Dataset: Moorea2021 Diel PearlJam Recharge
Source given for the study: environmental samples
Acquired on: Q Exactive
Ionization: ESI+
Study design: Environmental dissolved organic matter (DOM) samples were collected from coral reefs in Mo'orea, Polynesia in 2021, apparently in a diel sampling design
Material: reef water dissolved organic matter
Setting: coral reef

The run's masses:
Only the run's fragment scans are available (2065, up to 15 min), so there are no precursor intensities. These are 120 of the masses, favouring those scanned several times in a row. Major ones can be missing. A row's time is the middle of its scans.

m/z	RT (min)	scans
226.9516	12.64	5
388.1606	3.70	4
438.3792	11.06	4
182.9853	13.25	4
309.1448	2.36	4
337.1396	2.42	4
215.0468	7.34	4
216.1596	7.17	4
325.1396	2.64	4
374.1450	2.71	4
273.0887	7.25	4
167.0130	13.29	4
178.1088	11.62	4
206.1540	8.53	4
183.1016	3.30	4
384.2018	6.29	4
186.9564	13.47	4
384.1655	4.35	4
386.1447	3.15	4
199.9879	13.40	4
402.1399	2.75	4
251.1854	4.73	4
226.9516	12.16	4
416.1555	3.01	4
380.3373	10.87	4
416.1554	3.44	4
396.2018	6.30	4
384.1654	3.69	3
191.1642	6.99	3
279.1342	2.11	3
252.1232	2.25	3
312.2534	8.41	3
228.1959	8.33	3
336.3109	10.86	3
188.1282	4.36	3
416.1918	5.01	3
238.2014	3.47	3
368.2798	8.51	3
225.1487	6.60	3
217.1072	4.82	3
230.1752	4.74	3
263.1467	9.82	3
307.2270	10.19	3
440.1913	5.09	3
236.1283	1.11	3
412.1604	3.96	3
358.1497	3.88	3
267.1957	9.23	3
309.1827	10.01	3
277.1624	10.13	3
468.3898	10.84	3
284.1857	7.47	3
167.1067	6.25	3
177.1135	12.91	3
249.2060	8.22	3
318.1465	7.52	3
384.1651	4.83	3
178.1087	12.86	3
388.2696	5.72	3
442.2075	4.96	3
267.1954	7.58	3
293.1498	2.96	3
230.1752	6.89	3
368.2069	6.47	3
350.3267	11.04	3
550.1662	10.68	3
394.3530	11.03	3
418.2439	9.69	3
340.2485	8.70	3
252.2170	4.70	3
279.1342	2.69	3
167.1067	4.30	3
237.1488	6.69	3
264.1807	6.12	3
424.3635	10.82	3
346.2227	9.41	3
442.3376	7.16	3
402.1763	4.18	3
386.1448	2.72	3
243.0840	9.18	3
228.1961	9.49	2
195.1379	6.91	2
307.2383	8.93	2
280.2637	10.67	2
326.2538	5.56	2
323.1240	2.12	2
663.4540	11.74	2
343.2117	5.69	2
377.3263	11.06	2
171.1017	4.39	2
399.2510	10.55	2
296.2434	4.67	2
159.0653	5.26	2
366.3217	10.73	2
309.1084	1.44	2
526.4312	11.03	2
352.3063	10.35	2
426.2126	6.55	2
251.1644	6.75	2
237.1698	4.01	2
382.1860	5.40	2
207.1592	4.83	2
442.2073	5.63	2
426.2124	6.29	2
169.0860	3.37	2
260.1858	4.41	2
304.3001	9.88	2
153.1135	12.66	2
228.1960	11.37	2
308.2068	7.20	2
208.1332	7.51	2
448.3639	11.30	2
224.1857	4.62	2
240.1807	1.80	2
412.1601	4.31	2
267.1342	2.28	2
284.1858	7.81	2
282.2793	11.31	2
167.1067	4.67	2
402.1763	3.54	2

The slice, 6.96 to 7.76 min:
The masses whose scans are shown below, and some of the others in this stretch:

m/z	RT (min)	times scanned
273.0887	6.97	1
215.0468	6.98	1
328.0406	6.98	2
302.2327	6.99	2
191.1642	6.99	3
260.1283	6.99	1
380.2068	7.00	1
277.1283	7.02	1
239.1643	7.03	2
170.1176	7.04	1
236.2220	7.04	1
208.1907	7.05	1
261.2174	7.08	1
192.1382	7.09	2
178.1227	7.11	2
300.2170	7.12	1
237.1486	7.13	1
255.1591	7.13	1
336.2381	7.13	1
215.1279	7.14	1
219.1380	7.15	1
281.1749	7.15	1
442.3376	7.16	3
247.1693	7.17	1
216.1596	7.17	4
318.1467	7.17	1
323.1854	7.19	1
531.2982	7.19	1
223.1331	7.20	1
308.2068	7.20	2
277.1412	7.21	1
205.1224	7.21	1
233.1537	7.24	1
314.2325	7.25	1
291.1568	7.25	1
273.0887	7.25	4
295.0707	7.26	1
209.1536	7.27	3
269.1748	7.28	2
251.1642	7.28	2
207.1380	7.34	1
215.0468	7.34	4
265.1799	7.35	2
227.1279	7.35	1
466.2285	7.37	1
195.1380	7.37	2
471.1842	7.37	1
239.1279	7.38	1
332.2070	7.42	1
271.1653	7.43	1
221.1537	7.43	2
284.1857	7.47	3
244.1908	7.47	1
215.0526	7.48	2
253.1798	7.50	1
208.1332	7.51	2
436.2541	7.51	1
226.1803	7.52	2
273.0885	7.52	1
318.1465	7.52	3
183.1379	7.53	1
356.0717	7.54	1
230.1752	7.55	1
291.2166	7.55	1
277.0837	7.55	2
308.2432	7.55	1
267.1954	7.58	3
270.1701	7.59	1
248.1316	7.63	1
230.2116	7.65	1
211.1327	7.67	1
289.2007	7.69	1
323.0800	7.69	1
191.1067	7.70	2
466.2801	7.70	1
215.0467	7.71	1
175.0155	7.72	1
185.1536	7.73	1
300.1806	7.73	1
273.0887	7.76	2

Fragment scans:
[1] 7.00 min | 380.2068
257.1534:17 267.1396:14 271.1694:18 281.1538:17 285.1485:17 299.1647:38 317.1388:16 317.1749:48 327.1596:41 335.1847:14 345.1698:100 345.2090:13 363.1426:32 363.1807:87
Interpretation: Ion C20H30NO6+, likely [M+NH4]+ of C20H26O6; structure open. Confidence 0.95.
Assigned peaks: m/z 363.1807 C20H27O6+ | m/z 345.1698 C20H25O5+ | m/z 335.1847 C19H27O5+ | m/z 327.1596 C20H23O4+ | m/z 317.1749 C19H25O4+ | m/z 317.1388 C18H21O5+ | m/z 299.1647 C19H23O3+ | m/z 285.1485 C18H21O3+ | m/z 281.1538 C19H21O2+ | m/z 271.1694 C18H23O2+ | m/z 257.1534 C17H21O2+

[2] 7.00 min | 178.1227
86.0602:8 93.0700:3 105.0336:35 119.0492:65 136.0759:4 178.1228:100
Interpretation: Ion C11H16NO+, likely [M+H]+ of C11H15NO; structure open. Confidence 1.00. Likely class: Benzene and substituted derivatives.
Assigned peaks: m/z 178.1228 precursor | m/z 136.0759 C8H10NO+ | m/z 119.0492 C8H7O+ | m/z 105.0336 C7H5O+ | m/z 93.0700 C7H9+ | m/z 86.0602 C4H8NO+

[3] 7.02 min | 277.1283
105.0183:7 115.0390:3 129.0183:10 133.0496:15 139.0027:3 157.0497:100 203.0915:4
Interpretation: Level 2: Triethyl citrate | C12H20O7 | [M+H]+ | CCOC(=O)CC(O)(CC(=O)OCC)C(=O)OCC Regioisomers cannot be ruled out by MS2. Class: Organic acids and derivatives / Carboxylic acids and derivatives.
Assigned peaks: m/z 203.0915 C9H15O5+ | m/z 157.0497 C7H9O4+ | m/z 133.0496 C5H9O4+ | m/z 129.0183 C5H5O4+ | m/z 115.0390 C5H7O3+ | m/z 105.0183 C3H5O4+

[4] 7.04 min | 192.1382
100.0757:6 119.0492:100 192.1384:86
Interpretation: The ion is C12H18NO+. Confidence 1.00. Likely class: Benzene and substituted derivatives.
Assigned peaks: m/z 192.1384 precursor | m/z 119.0492 C8H7O+ | m/z 100.0757 C5H10NO+

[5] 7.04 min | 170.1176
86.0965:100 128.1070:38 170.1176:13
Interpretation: The ion is C9H16NO2+. May be an in-source fragment. Confidence 0.99.
Assigned peaks: m/z 170.1176 precursor | m/z 128.1070 C7H14NO+ | m/z 86.0965 C5H12N+

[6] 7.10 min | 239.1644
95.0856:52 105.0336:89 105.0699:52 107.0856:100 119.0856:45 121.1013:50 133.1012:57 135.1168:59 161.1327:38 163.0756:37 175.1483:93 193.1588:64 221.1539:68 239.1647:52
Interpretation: Level 3: related to the [M+H-H2O]+ ion of 5-hydroxyculmorin, CC1(C)C(O)CCC2(C)C3C(O)CC2(C)C(O)C31, with +O -CH2 (+1.9793 Da). 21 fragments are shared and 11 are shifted. That gives C14H23O3+. Treat the relationship as a lead only.
Assigned peaks: m/z 239.1647 precursor | m/z 221.1539 C14H21O2+ | m/z 193.1588 C13H21O+ | m/z 175.1483 C13H19+ | m/z 161.1327 C12H17+ | m/z 135.1168 C10H15+ | m/z 133.1012 C10H13+ | m/z 121.1013 C9H13+ | m/z 119.0856 C9H11+ | m/z 107.0856 C8H11+ | m/z 105.0699 C8H9+ | m/z 95.0856 C7H11+

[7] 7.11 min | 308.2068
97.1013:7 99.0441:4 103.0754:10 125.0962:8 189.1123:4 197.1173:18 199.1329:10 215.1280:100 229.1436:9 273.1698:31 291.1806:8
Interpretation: Ion C14H30NO6+, likely [M+NH4]+ of C14H26O6; structure open. Confidence 1.00. Likely class: Hydroxy acids and derivatives.
Assigned peaks: m/z 291.1806 C14H27O6+ | m/z 273.1698 C14H25O5+ | m/z 229.1436 C12H21O4+ | m/z 215.1280 C11H19O4+ | m/z 199.1329 C11H19O3+ | m/z 197.1173 C11H17O3+ | m/z 125.0962 C8H13O+ | m/z 103.0754 C5H11O2+ | m/z 97.1013 C7H13+
Ranked candidates for C14H26O6 [M+NH4]+: COCCOCCOC(=O)CCCCCCCC(=O)O (in silico), p=0.13 | other, p=0.87

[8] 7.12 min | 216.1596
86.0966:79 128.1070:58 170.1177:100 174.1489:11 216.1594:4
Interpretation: The ion is C11H22NO3+. Confidence 1.00. Likely class: Carboxylic acids and derivatives.
Assigned peaks: m/z 216.1594 precursor | m/z 174.1489 C9H20NO2+ | m/z 170.1177 C9H16NO2+ | m/z 128.1070 C7H14NO+ | m/z 86.0966 C5H12N+

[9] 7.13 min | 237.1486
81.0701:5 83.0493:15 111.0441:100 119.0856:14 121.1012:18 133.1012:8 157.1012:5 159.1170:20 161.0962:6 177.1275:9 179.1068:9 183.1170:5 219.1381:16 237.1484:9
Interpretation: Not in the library, but it fragments like 7-methylidene-10-oxo-4-propan-2-ylundec-5-enoic acid (C=C(C=CC(CCC(=O)O)C(C)C)CCC(C)=O) offset by -16.0313 = -CH4. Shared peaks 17, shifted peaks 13. That gives C14H20O3 ([M+H]+). Treat the relationship as a lead only.
Assigned peaks: m/z 237.1484 precursor | m/z 219.1381 C14H19O2+ | m/z 183.1170 C14H15+ | m/z 179.1068 C11H15O2+ | m/z 177.1275 C12H17O+ | m/z 161.0962 C11H13O+ | m/z 159.1170 C12H15+ | m/z 157.1012 C12H13+ | m/z 133.1012 C10H13+ | m/z 121.1012 C9H13+ | m/z 119.0856 C9H11+ | m/z 111.0441 C6H7O2+ | m/z 81.0701 C6H9+

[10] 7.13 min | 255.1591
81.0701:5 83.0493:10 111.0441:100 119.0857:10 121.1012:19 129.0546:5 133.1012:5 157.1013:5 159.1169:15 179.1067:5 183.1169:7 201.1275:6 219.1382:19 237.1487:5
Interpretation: The ion is C14H23O4+. Confidence 1.00.
Assigned peaks: m/z 237.1487 C14H21O3+ | m/z 219.1382 C14H19O2+ | m/z 201.1275 C14H17O+ | m/z 183.1169 C14H15+ | m/z 179.1067 C11H15O2+ | m/z 159.1169 C12H15+ | m/z 157.1013 C12H13+ | m/z 133.1012 C10H13+ | m/z 129.0546 C6H9O3+ | m/z 121.1012 C9H13+ | m/z 119.0857 C9H11+ | m/z 111.0441 C6H7O2+ | m/z 83.0493 C5H7O+ | m/z 81.0701 C6H9+

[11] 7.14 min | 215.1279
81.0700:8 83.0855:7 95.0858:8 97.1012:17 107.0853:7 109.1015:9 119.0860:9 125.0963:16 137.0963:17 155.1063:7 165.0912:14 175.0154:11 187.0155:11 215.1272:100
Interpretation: The ion is C11H19O4+. Confidence 0.99.
Assigned peaks: m/z 215.1272 precursor | m/z 165.0912 C10H13O2+ | m/z 155.1063 C9H15O2+ | m/z 137.0963 C9H13O+ | m/z 125.0963 C8H13O+ | m/z 119.0860 C9H11+ | m/z 109.1015 C8H13+ | m/z 107.0853 C8H11+ | m/z 97.1012 C7H13+ | m/z 95.0858 C7H11+ | m/z 83.0855 C6H11+ | m/z 81.0700 C6H9+

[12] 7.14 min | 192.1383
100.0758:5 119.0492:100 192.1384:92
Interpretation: The ion is C12H18NO+. Confidence 1.00. Likely class: Benzene and substituted derivatives.
Assigned peaks: m/z 192.1384 precursor | m/z 119.0492 C8H7O+ | m/z 100.0758 C5H10NO+

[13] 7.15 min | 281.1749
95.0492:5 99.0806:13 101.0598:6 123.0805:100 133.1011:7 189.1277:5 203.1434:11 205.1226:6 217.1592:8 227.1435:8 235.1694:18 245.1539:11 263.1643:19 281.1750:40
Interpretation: The ion is C16H25O4+. Confidence 1.00.
Assigned peaks: m/z 281.1750 precursor | m/z 263.1643 C16H23O3+ | m/z 245.1539 C16H21O2+ | m/z 235.1694 C15H23O2+ | m/z 227.1435 C16H19O+ | m/z 217.1592 C15H21O+ | m/z 205.1226 C13H17O2+ | m/z 203.1434 C14H19O+ | m/z 189.1277 C13H17O+ | m/z 133.1011 C10H13+ | m/z 123.0805 C8H11O+ | m/z 101.0598 C5H9O2+ | m/z 99.0806 C6H11O+ | m/z 95.0492 C6H7O+

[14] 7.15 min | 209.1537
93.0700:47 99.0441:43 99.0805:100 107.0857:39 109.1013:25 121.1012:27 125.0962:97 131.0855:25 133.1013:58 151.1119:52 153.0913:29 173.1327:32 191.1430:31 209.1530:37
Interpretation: The ion is C13H21O2+. Confidence 1.00.
Assigned peaks: m/z 209.1530 precursor | m/z 191.1430 C13H19O+ | m/z 173.1327 C13H17+ | m/z 153.0913 C9H13O2+ | m/z 151.1119 C10H15O+ | m/z 133.1013 C10H13+ | m/z 131.0855 C10H11+ | m/z 125.0962 C8H13O+ | m/z 121.1012 C9H13+ | m/z 109.1013 C8H13+ | m/z 107.0857 C8H11+ | m/z 99.0805 C6H11O+ | m/z 99.0441 C5H7O2+ | m/z 93.0700 C7H9+

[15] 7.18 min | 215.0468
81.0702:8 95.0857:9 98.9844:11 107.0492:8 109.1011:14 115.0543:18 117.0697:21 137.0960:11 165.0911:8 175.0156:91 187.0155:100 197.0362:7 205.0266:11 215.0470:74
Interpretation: The ion is C9H12O4P+. Confidence 0.97.
Assigned peaks: m/z 215.0470 precursor | m/z 197.0362 C9H10O3P+ | m/z 187.0155 C7H8O4P+ | m/z 175.0156 C6H8O4P+ | m/z 117.0697 C9H9+ | m/z 115.0543 C9H7+ | m/z 107.0492 C7H7O+ | m/z 98.9844 H4O4P+ | m/z 95.0857 C7H11+ | m/z 81.0702 C6H9+

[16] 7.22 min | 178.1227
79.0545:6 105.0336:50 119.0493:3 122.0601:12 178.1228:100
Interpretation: Ion C11H16NO+, likely [M+H]+ of C11H15NO; structure open. Confidence 0.93.
Assigned peaks: m/z 178.1228 precursor | m/z 122.0601 C7H8NO+ | m/z 119.0493 C8H7O+ | m/z 105.0336 C7H5O+ | m/z 79.0545 C6H7+
Ranked candidates for C11H15NO [M+H]+: Rebemide, CCN(CC)C(=O)c1ccccc1, p=0.26 | N-(2-methylpropyl)benzamide, CC(C)CNC(=O)c1ccccc1, p=0.14 | N-Butylbenzamide, CCCCNC(=O)c1ccccc1, p=0.04 | other, p=0.56

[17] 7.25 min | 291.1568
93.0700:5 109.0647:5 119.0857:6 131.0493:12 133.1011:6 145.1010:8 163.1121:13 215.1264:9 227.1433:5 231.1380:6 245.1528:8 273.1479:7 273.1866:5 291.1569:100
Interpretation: Ion formula probably C15H24NaO4+. Confidence 0.61.
Assigned peaks: m/z 291.1569 precursor | m/z 231.1380 C15H19O2+ | m/z 215.1264 C9H20NaO4+ | m/z 163.1121 C11H15O+ | m/z 145.1010 C11H13+ | m/z 133.1011 C10H13+ | m/z 131.0493 C9H7O+ | m/z 119.0857 C9H11+ | m/z 109.0647 C7H9O+ | m/z 93.0700 C7H9+

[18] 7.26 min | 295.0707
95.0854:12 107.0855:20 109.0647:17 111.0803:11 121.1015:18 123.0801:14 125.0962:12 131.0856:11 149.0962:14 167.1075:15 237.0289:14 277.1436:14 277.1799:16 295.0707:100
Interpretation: Ion formula probably C12H17NaO5P+. Another ion of the same compound would help confirm this. Confidence 0.76.
Assigned peaks: m/z 295.0707 precursor | m/z 237.0289 C9H11NaO4P+ | m/z 167.1075 C10H15O2+ | m/z 149.0962 C10H13O+ | m/z 131.0856 C10H11+ | m/z 125.0962 C8H13O+ | m/z 123.0801 C8H11O+ | m/z 121.1015 C9H13+ | m/z 111.0803 C7H11O+ | m/z 109.0647 C7H9O+ | m/z 107.0855 C8H11+ | m/z 95.0854 C7H11+

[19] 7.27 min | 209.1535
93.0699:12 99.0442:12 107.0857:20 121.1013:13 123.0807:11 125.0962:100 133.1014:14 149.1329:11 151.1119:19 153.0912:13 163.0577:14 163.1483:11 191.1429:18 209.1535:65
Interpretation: The ion is C13H21O2+. Confidence 1.00.
Assigned peaks: m/z 209.1535 precursor | m/z 191.1429 C13H19O+ | m/z 163.1483 C12H19+ | m/z 153.0912 C9H13O2+ | m/z 151.1119 C10H15O+ | m/z 149.1329 C11H17+ | m/z 133.1014 C10H13+ | m/z 125.0962 C8H13O+ | m/z 123.0807 C8H11O+ | m/z 121.1013 C9H13+ | m/z 107.0857 C8H11+ | m/z 99.0442 C5H7O2+ | m/z 93.0699 C7H9+

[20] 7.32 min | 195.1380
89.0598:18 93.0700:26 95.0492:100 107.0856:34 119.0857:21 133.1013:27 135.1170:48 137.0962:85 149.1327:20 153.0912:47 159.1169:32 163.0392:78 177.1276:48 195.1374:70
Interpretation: The ion is C12H19O2+. Confidence 1.00.
Assigned peaks: m/z 195.1374 precursor | m/z 177.1276 C12H17O+ | m/z 159.1169 C12H15+ | m/z 153.0912 C9H13O2+ | m/z 149.1327 C11H17+ | m/z 137.0962 C9H13O+ | m/z 135.1170 C10H15+ | m/z 133.1013 C10H13+ | m/z 119.0857 C9H11+ | m/z 107.0856 C8H11+ | m/z 95.0492 C6H7O+ | m/z 93.0700 C7H9+

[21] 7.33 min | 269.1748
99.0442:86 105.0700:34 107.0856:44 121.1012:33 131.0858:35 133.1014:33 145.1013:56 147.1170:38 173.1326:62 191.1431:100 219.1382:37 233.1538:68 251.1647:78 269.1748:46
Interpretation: The ion is C15H25O4+. Confidence 1.00.
Assigned peaks: m/z 269.1748 precursor | m/z 251.1647 C15H23O3+ | m/z 233.1538 C15H21O2+ | m/z 219.1382 C14H19O2+ | m/z 191.1431 C13H19O+ | m/z 173.1326 C13H17+ | m/z 147.1170 C11H15+ | m/z 145.1013 C11H13+ | m/z 133.1014 C10H13+ | m/z 131.0858 C10H11+ | m/z 121.1012 C9H13+ | m/z 107.0856 C8H11+ | m/z 105.0700 C8H9+ | m/z 99.0442 C5H7O2+

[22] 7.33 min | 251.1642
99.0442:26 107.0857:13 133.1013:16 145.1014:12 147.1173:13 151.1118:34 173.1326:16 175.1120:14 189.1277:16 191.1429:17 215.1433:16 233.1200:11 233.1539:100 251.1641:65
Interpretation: Level 3: related to the [M+H]+ ion of parthenolide, C=C1C(=O)OC2C1CCC(C)=CCCC1(C)OC21, with +H2 (+2.0157 Da). 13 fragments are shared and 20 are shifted. That gives C15H22O3 ([M+H]+). Treat the relationship as a lead only.
Assigned peaks: m/z 251.1641 precursor | m/z 233.1539 C15H21O2+ | m/z 215.1433 C15H19O+ | m/z 191.1429 C13H19O+ | m/z 189.1277 C13H17O+ | m/z 175.1120 C12H15O+ | m/z 173.1326 C13H17+ | m/z 147.1173 C11H15+ | m/z 145.1014 C11H13+ | m/z 133.1013 C10H13+ | m/z 107.0857 C8H11+

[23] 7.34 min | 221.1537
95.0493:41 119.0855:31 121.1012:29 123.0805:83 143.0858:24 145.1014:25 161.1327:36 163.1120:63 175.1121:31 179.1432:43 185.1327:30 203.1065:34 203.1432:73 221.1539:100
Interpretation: The ion is C14H21O2+. Confidence 0.99.
Assigned peaks: m/z 221.1539 precursor | m/z 203.1432 C14H19O+ | m/z 185.1327 C14H17+ | m/z 179.1432 C12H19O+ | m/z 175.1121 C12H15O+ | m/z 163.1120 C11H15O+ | m/z 161.1327 C12H17+ | m/z 145.1014 C11H13+ | m/z 143.0858 C11H11+ | m/z 123.0805 C8H11O+ | m/z 121.1012 C9H13+ | m/z 119.0855 C9H11+ | m/z 95.0493 C6H7O+

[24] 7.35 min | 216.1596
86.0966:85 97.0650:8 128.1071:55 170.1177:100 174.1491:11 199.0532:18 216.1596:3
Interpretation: Best structure, with high confidence: Ethyl 3-(N-butylacetamido)propionate, CCCCN(CCC(=O)OCC)C(C)=O (C11H21NO3, [M+H]+). Confidence 0.95. Likely class: Carboxylic acids and derivatives.
Assigned peaks: m/z 216.1596 precursor | m/z 174.1491 C9H20NO2+ | m/z 170.1177 C9H16NO2+ | m/z 128.1071 C7H14NO+ (piece *CN(CCCC)C(C)=O) | m/z 97.0650 C6H9O+ | m/z 86.0966 C5H12N+
Ranked candidates for C11H21NO3 [M+H]+: Ethyl 3-(N-butylacetamido)propionate, CCCCN(CCC(=O)OCC)C(C)=O, p=0.95 | other, p=0.05

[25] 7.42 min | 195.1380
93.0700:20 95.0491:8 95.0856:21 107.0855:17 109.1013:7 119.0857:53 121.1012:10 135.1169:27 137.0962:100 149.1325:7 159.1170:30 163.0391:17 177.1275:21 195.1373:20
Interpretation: The ion is C12H19O2+. Confidence 1.00.
Assigned peaks: m/z 195.1373 precursor | m/z 177.1275 C12H17O+ | m/z 159.1170 C12H15+ | m/z 149.1325 C11H17+ | m/z 137.0962 C9H13O+ | m/z 135.1169 C10H15+ | m/z 121.1012 C9H13+ | m/z 119.0857 C9H11+ | m/z 109.1013 C8H13+ | m/z 107.0855 C8H11+ | m/z 95.0856 C7H11+ | m/z 95.0491 C6H7O+ | m/z 93.0700 C7H9+

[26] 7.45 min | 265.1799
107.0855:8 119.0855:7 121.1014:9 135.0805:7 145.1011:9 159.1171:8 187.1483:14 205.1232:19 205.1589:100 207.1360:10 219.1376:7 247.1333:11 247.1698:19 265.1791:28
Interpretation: The ion is C16H25O3+. Confidence 1.00.
Assigned peaks: m/z 265.1791 precursor | m/z 247.1698 C16H23O2+ | m/z 219.1376 C14H19O2+ | m/z 205.1589 C14H21O+ | m/z 205.1232 C13H17O2+ | m/z 187.1483 C14H19+ | m/z 159.1171 C12H15+ | m/z 145.1011 C11H13+ | m/z 135.0805 C9H11O+ | m/z 121.1014 C9H13+ | m/z 119.0855 C9H11+ | m/z 107.0855 C8H11+

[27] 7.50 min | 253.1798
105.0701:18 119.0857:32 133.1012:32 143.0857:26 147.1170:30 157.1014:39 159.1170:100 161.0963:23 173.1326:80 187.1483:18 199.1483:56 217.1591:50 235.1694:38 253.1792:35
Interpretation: Ion C15H25O3+, likely [M+H]+ of C15H24O3; structure open. Confidence 0.84.
Assigned peaks: m/z 253.1792 precursor | m/z 235.1694 C15H23O2+ | m/z 217.1591 C15H21O+ | m/z 199.1483 C15H19+ | m/z 187.1483 C14H19+ | m/z 173.1326 C13H17+ | m/z 159.1170 C12H15+ | m/z 157.1014 C12H13+ | m/z 147.1170 C11H15+ | m/z 133.1012 C10H13+ | m/z 119.0857 C9H11+ | m/z 105.0701 C8H9+

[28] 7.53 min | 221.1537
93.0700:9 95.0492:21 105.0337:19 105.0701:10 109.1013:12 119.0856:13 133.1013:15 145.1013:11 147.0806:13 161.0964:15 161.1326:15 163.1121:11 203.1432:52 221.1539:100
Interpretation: The ion is C14H21O2+. Confidence 1.00.
Assigned peaks: m/z 221.1539 precursor | m/z 203.1432 C14H19O+ | m/z 163.1121 C11H15O+ | m/z 161.1326 C12H17+ | m/z 161.0964 C11H13O+ | m/z 147.0806 C10H11O+ | m/z 145.1013 C11H13+ | m/z 133.1013 C10H13+ | m/z 119.0856 C9H11+ | m/z 109.1013 C8H13+ | m/z 105.0701 C8H9+ | m/z 105.0337 C7H5O+ | m/z 95.0492 C6H7O+ | m/z 93.0700 C7H9+

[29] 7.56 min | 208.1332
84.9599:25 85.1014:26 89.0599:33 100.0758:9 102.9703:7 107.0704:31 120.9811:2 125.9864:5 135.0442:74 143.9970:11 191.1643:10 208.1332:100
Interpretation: The ion is C12H18NO2+. Confidence 1.00. Likely class: Benzene and substituted derivatives.
Assigned peaks: m/z 208.1332 precursor | m/z 135.0442 C8H7O2+ | m/z 100.0758 C5H10NO+ | m/z 85.1014 C6H13+

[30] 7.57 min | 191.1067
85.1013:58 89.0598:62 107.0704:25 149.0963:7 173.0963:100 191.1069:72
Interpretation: The ion is C12H15O2+. Confidence 1.00.
Assigned peaks: m/z 191.1069 precursor | m/z 173.0963 C12H13O+ | m/z 149.0963 C10H13O+

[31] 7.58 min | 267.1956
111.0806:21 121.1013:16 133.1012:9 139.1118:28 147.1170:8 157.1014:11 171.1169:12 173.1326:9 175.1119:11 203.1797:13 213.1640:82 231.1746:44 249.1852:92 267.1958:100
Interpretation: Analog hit: aphidicolin | CC1(CO)C(O)CCC2(C)C1CCC1CC3CC12CCC3(O)CO | [M+H-H2O]+ | delta -54.0470 | -C4H6. (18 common, 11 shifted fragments) Ion formula C16H27O3+. The scaffold is a hypothesis.
Assigned peaks: m/z 267.1958 precursor | m/z 249.1852 C16H25O2+ | m/z 231.1746 C16H23O+ | m/z 213.1640 C16H21+ | m/z 203.1797 C15H23+ | m/z 173.1326 C13H17+ | m/z 171.1169 C13H15+ | m/z 147.1170 C11H15+ | m/z 133.1012 C10H13+ | m/z 121.1013 C9H13+

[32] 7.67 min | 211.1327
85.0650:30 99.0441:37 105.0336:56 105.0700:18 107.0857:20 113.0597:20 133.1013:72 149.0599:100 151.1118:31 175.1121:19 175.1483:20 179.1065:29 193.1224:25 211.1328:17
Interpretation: The ion is C12H19O3+. Confidence 1.00.
Assigned peaks: m/z 211.1328 precursor | m/z 193.1224 C12H17O2+ | m/z 179.1065 C11H15O2+ | m/z 175.1121 C12H15O+ | m/z 151.1118 C10H15O+ | m/z 149.0599 C9H9O2+ | m/z 133.1013 C10H13+ | m/z 113.0597 C6H9O2+ | m/z 107.0857 C8H11+ | m/z 105.0700 C8H9+ | m/z 105.0336 C7H5O+ | m/z 99.0441 C5H7O2+ | m/z 85.0650 C5H9O+

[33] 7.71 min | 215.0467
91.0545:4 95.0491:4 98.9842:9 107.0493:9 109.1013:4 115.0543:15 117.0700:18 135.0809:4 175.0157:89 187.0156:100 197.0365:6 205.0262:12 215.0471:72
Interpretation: The ion is C9H12O4P+. Confidence 0.97.
Assigned peaks: m/z 215.0471 precursor | m/z 197.0365 C9H10O3P+ | m/z 187.0156 C7H8O4P+ | m/z 175.0157 C6H8O4P+ | m/z 117.0700 C9H9+ | m/z 115.0543 C9H7+ | m/z 107.0493 C7H7O+ | m/z 98.9842 H4O4P+ | m/z 95.0491 C6H7O+ | m/z 91.0545 C7H7+

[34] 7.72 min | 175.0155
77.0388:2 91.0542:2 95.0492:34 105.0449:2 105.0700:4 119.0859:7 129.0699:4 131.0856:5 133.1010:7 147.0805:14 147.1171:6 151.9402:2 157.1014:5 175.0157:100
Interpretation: The ion is C6H8O4P+. May be an in-source fragment.

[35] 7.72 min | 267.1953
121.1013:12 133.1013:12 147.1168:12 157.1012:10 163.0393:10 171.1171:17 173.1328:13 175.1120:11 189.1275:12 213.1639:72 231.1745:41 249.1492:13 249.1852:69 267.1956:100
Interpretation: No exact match. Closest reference: aphidicolin, CC1(CO)C(O)CCC2(C)C1CCC1CC3CC12CCC3(O)CO ([M+H-H2O]+ 321.2424), shifted by -54.0470 (-C4H6). 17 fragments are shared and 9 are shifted. That gives C16H27O3+. Treat the relationship as a lead only.
Assigned peaks: m/z 267.1956 precursor | m/z 249.1852 C16H25O2+ | m/z 231.1745 C16H23O+ | m/z 213.1639 C16H21+ | m/z 189.1275 C13H17O+ | m/z 173.1328 C13H17+ | m/z 171.1171 C13H15+ | m/z 147.1168 C11H15+ | m/z 133.1013 C10H13+ | m/z 121.1013 C9H13+

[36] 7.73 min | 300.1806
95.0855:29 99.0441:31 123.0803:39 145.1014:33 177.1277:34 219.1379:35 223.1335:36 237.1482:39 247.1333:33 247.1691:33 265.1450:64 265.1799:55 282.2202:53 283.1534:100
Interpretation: Ion C15H26NO5+, likely [M+NH4]+ of C15H22O5; structure open. Confidence 1.00.
Assigned peaks: m/z 283.1534 C15H23O5+ | m/z 247.1333 C15H19O3+ | m/z 237.1482 C14H21O3+ | m/z 223.1335 C13H19O3+ | m/z 219.1379 C14H19O2+ | m/z 177.1277 C12H17O+ | m/z 145.1014 C11H13+ | m/z 123.0803 C8H11O+ | m/z 99.0441 C5H7O2+ | m/z 95.0855 C7H11+
Ranked candidates for C15H22O5 [M+NH4]+: artemisinin, CC1CCC2C(C)C(=O)OC3OC4(C)CCC1C32OO4, p=0.16 | CC1CCC2C(C)C(=O)OC3OC4CC1C32OC4(C)O, p=0.08 | CC1CCC2CC(=O)OC3(C)OC4(C)CCC1C23OO4, p=0.08 | CC1COC2OC3(C)CCC4C(C)C(=O)CC1C24OO3, p=0.06 | 3,4-dimethyl-5-carboxyethyl-2-furanhexanoic acid, Cc1c(CCCCCC(=O)O)oc(CCC(=O)O)c1C, p=0.05 | other, p=0.57

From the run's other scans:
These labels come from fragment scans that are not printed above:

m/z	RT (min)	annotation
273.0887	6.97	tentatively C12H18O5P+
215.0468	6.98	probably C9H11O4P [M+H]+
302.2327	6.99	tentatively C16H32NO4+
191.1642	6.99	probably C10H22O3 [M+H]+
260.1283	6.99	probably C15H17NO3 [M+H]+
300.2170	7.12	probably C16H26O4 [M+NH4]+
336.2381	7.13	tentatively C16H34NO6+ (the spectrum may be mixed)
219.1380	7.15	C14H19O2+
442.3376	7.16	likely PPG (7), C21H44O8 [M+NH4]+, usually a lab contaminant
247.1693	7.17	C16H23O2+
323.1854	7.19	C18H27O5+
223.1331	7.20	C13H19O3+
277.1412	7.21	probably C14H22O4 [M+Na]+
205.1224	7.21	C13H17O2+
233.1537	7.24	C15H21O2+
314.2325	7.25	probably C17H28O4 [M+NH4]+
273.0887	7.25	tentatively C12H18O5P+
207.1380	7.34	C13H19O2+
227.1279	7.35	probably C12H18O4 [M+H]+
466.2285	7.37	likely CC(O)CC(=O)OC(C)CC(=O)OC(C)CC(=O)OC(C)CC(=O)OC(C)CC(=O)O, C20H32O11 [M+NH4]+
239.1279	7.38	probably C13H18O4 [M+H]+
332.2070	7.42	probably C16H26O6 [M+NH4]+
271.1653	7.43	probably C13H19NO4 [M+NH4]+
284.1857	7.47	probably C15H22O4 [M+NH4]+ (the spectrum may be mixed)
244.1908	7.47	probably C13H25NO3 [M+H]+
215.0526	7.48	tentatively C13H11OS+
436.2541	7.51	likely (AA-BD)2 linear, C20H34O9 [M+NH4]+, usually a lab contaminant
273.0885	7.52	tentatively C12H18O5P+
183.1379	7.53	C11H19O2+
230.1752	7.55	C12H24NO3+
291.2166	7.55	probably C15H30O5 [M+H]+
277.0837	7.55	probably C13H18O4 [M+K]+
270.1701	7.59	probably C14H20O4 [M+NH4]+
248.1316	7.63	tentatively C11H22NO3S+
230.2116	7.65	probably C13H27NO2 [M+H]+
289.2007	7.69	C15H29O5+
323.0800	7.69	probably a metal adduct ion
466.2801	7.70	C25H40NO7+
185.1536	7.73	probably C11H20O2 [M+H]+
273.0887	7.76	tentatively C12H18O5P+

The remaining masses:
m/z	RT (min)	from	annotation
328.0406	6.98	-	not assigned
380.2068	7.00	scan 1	probably C20H26O6 [M+NH4]+
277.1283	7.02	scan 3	putatively Triethyl citrate, C12H20O7 [M+H]+, usually a lab contaminant
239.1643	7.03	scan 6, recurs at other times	C14H23O3+ (perhaps background, or a peak's tail)
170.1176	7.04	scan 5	C9H16NO2+
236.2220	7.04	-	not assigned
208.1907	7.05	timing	probably [M+NH4]+ of the molecule that gives 191.1642 (C10H22O3)
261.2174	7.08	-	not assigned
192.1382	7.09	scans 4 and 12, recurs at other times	C12H18NO+ (perhaps background, or a peak's tail)
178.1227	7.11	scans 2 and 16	probably C11H15NO [M+H]+
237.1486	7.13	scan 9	probably C14H20O3 [M+H]+
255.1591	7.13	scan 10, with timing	probably [M+H]+ of the molecule that gives 277.1412 (C14H22O4)
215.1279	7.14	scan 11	C11H19O4+
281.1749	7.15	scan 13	C16H25O4+
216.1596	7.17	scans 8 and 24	Ethyl 3-(N-butylacetamido)propionate, C11H21NO3 [M+H]+
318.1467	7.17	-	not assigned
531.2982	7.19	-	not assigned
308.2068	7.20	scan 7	probably C14H26O6 [M+NH4]+
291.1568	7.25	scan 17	tentatively C15H24NaO4+
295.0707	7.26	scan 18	tentatively C12H17NaO5P+
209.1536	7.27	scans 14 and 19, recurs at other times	C13H21O2+ (perhaps background, or a peak's tail)
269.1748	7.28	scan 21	C15H25O4+
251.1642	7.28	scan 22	probably C15H22O3 [M+H]+
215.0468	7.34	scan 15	C9H12O4P+
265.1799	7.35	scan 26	C16H25O3+
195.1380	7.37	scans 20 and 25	C12H19O2+
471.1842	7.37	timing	probably [M+Na]+ of the molecule that gives 466.2285 (C20H32O11)
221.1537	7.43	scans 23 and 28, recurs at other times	C14H21O2+ (perhaps background, or a peak's tail)
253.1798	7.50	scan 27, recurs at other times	probably C15H24O3 [M+H]+ (perhaps background, or a peak's tail)
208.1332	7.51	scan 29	C12H18NO2+
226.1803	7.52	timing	probably [M+H-H2O]+ of the molecule that gives 244.1908 (C13H25NO3)
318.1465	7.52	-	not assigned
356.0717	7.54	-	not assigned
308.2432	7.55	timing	probably [M+NH4]+ of the molecule that gives 291.2166 (C15H30O5)
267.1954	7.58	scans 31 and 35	C16H27O3+
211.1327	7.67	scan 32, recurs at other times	C12H19O3+ (perhaps background, or a peak's tail)
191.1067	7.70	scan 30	C12H15O2+
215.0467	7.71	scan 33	C9H12O4P+
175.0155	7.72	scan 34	probably C6H8O4P+
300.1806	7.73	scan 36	probably C15H22O5 [M+NH4]+

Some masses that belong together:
- At 6.99 min, 2 masses probably come from one molecule, C10H22O3: 191.1642 [M+H]+ and 208.1907 [M+NH4]+.
- At 7.21 min, 2 masses probably come from one molecule, C14H22O4: 277.1412 [M+Na]+ and 255.1591 [M+H]+.
- At 7.37 min, 2 masses probably come from one molecule, likely CC(O)CC(=O)OC(C)CC(=O)OC(C)CC(=O)OC(C)CC(=O)OC(C)CC(=O)O (C20H32O11): 466.2285 [M+NH4]+ and 471.1842 [M+Na]+.
- At 7.47 min, 2 masses probably come from one molecule, C13H25NO3: 244.1908 [M+H]+ and 226.1803 [M+H-H2O]+.
- At 7.55 min, 2 masses probably come from one molecule, C15H30O5: 291.2166 [M+H]+ and 308.2432 [M+NH4]+.